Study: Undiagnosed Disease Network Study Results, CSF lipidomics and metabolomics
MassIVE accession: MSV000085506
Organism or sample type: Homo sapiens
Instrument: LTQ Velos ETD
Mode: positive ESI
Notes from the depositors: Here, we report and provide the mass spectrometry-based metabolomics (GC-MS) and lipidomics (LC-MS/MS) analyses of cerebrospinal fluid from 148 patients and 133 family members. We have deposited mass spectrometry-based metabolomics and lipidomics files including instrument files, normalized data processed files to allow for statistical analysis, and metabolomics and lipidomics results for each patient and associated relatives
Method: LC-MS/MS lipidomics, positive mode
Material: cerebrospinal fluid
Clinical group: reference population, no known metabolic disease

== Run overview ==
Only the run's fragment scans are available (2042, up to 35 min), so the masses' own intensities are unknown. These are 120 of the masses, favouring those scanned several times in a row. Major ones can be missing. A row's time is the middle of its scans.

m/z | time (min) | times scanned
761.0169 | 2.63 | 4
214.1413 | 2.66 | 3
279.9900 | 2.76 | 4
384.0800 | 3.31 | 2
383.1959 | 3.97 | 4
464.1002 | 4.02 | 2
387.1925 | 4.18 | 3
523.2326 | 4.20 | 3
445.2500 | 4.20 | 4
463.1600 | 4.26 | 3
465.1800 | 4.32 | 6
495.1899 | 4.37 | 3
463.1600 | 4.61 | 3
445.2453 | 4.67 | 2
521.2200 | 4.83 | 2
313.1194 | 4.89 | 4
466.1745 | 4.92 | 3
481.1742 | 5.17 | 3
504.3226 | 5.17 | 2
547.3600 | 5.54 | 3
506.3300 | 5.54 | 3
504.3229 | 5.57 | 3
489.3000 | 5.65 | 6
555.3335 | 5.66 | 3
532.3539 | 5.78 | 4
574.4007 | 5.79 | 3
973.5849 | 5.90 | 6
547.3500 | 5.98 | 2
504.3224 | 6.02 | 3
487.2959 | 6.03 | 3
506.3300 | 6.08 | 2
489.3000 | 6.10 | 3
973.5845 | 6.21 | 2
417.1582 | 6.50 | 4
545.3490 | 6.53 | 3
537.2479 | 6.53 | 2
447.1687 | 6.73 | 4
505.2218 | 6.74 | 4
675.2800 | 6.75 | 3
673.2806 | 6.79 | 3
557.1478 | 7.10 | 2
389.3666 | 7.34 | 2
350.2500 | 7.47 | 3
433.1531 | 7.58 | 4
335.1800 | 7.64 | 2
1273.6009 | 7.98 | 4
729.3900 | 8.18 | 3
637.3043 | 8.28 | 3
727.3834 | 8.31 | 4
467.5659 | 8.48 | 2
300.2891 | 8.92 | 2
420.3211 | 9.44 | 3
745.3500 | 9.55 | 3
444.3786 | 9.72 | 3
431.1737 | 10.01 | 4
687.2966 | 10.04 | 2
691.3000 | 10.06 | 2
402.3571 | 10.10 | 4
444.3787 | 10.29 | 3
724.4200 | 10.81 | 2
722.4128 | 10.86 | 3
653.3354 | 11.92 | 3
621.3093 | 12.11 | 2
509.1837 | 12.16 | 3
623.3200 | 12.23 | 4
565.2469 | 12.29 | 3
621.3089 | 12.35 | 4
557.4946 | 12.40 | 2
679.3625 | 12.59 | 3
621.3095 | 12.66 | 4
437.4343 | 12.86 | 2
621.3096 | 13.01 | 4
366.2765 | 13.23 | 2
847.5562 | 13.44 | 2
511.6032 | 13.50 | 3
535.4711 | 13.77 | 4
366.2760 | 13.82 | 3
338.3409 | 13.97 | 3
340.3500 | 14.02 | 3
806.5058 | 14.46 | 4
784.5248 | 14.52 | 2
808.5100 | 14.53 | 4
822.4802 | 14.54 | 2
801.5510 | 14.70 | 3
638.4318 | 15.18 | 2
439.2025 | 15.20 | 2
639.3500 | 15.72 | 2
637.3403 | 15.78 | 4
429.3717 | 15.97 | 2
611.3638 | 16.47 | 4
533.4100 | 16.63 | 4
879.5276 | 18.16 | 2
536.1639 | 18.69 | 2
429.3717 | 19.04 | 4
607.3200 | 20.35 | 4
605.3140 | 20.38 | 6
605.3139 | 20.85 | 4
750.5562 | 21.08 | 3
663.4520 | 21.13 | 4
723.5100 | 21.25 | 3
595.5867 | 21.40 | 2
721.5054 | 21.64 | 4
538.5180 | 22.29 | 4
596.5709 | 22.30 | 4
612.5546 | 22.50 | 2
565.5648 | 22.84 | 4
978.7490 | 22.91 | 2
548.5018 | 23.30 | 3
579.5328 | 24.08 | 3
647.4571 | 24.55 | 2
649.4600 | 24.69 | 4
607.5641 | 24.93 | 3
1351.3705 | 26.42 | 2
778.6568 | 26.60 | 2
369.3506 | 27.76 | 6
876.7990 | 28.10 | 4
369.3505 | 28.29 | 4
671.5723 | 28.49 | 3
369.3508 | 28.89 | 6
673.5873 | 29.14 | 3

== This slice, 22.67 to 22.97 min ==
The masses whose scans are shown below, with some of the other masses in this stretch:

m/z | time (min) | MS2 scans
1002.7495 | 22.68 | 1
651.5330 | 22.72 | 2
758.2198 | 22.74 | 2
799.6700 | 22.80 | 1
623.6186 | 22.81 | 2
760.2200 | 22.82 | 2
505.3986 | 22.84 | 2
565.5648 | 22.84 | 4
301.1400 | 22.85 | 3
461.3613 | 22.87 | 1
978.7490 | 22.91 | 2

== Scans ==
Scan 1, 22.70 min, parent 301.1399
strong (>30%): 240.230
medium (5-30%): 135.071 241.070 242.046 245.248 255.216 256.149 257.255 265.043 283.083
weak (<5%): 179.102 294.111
Composition C16H22NaO4+; not identified further. Another ion of the same compound would help confirm this.

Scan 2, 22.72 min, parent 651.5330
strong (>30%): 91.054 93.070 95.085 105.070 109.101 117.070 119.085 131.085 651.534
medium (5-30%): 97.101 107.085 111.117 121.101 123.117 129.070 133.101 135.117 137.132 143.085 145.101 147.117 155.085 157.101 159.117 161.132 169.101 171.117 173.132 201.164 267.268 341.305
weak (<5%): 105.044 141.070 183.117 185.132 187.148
Composition C43H71O4+; not identified further.
Assigned peaks:
- 651.534 precursor
- 341.305 C21H41O3+
- 267.268 C18H35O+
- 201.164 C15H21+
- 187.148 C14H19+
- 185.132 C14H17+
- 183.117 C14H15+
- 173.132 C13H17+
- 171.117 C13H15+
- 169.101 C13H13+
- 161.132 C12H17+
- 159.117 C12H15+
- 157.101 C12H13+
- 155.085 C12H11+
- 147.117 C11H15+
- 145.101 C11H13+
- 143.085 C11H11+
- 141.070 C11H9+
- 137.132 C10H17+
- 135.117 C10H15+
- 133.101 C10H13+
- 131.085 C10H11+
- 129.070 C10H9+
- 123.117 C9H15+
- 121.101 C9H13+
- 119.085 C9H11+
- 117.070 C9H9+
- 111.117 C8H15+
- 109.101 C8H13+
- 107.085 C8H11+
- 105.070 C8H9+
- 97.101 C7H13+
- 95.085 C7H11+
- 93.070 C7H9+
- 91.054 C7H7+

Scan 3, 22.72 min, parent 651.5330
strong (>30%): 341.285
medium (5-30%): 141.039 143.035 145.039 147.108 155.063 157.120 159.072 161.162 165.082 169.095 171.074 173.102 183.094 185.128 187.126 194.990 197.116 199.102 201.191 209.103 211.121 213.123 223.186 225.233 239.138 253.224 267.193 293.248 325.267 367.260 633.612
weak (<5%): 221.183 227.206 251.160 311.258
C43H71O4+; most likely C43H72O5 as [M+H-H2O]+. No structure assigned. A better scan would help confirm this.
Assigned peaks:
- 341.285 C24H37O+
- 311.258 C19H35O3+
- 293.248 C19H33O2+
- 197.116 C11H17O3+

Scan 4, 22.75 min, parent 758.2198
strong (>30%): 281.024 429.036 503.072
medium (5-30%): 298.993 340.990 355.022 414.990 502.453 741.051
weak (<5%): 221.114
Reads as siloxane background ion. A better scan would help confirm this.

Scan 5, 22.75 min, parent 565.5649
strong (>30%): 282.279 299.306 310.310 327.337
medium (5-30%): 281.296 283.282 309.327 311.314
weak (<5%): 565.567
[M+H]+ of C36H72N2O2; probably N-[2-(hexadecanoylamino)ethyl]octadecanamide, CCCCCCCCCCCCCCCCCC(=O)NCCNC(=O)CCCCCCCCCCCCCCC or a near isomer.
Assigned peaks:
- 565.567 precursor
- 327.337 C20H43N2O+
- 310.310 C20H40NO+
- 309.327 C20H41N2+
- 299.306 C18H39N2O+
- 282.279 C18H36NO+
- 281.296 C18H37N2+

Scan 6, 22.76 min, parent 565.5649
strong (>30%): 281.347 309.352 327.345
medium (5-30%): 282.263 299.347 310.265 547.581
Composition C36H73N2O2+; not identified further. A better scan would help confirm this. Some main peaks are unassigned, so the spectrum may be mixed.

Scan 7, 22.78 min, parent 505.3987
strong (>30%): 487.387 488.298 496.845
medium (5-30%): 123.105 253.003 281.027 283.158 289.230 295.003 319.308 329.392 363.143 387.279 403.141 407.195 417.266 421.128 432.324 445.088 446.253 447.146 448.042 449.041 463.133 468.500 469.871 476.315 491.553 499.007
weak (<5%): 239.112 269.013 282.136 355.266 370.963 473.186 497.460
Best ion formula, uncertain: C30H53N2O4+. Some main peaks are unassigned, so the spectrum may be mixed.

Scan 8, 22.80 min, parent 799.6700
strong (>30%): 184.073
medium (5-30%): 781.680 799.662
Best ion formula, uncertain: C46H92N2O6P+. A better scan would help confirm this.
Assigned peaks:
- 799.662 precursor
- 184.073 C5H15NO4P+

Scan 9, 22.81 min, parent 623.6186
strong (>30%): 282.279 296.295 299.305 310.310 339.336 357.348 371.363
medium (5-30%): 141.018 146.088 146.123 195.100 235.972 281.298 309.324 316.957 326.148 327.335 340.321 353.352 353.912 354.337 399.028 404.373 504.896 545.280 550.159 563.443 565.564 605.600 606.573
Reads as inorganic or metal-containing ion. A better scan would help confirm this.

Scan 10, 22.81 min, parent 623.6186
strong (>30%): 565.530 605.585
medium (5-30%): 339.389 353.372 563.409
Reads as inorganic or metal-containing ion. A better scan would help confirm this.

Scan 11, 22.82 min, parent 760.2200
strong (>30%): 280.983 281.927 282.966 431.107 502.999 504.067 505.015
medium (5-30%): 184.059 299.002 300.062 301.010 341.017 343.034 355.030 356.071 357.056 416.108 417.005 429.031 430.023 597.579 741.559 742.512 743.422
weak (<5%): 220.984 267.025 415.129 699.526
Reads as siloxane background ion. A better scan would help confirm this.

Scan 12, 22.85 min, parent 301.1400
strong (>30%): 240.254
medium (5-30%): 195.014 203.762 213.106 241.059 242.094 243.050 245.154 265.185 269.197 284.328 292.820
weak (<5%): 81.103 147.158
Composition C16H22NaO4+; not identified further. Another ion of the same compound would help confirm this.

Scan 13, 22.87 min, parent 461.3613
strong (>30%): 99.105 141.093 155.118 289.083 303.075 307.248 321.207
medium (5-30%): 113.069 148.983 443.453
Composition C29H49O4+; not identified further. A better scan would help confirm this. Some main peaks are unassigned, so the spectrum may be mixed.

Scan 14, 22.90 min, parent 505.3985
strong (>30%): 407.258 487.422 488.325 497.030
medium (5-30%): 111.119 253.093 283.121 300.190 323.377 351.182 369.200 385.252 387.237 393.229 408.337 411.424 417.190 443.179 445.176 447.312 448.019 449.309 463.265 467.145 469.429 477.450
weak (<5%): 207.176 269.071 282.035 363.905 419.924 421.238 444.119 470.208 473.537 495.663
Best ion formula, uncertain: C30H53N2O4+. A better scan would help confirm this. Some main peaks are unassigned, so the spectrum may be mixed.

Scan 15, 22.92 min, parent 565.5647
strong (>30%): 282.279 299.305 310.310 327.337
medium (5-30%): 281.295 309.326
[M+H]+ of C36H72N2O2; probably N-[2-(hexadecanoylamino)ethyl]octadecanamide, CCCCCCCCCCCCCCCCCC(=O)NCCNC(=O)CCCCCCCCCCCCCCC or a near isomer.
Assigned peaks:
- 327.337 C20H43N2O+
- 310.310 C20H40NO+
- 309.326 C20H41N2+
- 299.305 C18H39N2O+
- 282.279 C18H36NO+
- 281.295 C18H37N2+

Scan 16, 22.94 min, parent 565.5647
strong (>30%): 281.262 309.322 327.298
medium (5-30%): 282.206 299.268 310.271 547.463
Composition C36H73N2O2+; not identified further. A better scan would help confirm this. Some main peaks are unassigned, so the spectrum may be mixed.

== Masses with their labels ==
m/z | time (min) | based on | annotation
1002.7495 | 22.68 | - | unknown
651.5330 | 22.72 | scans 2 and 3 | probably C43H72O5 [M+H-H2O]+
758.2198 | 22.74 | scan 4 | probably a siloxane background ion
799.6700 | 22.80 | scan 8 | tentatively C46H92N2O6P+
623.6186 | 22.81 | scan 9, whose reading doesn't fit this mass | unknown
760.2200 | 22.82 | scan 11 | probably a siloxane background ion
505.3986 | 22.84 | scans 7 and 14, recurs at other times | tentatively C30H53N2O4+ (the spectrum may be mixed) (perhaps background, or a peak's tail)
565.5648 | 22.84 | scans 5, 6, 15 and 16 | likely N-[2-(hexadecanoylamino)ethyl]octadecanamide or an isomer, C36H72N2O2 [M+H]+, usually a lab contaminant
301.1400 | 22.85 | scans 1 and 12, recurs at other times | probably C16H22NaO4+ (perhaps background, or a peak's tail)
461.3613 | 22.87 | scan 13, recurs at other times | probably C29H49O4+ (the spectrum may be mixed) (perhaps background, or a peak's tail)
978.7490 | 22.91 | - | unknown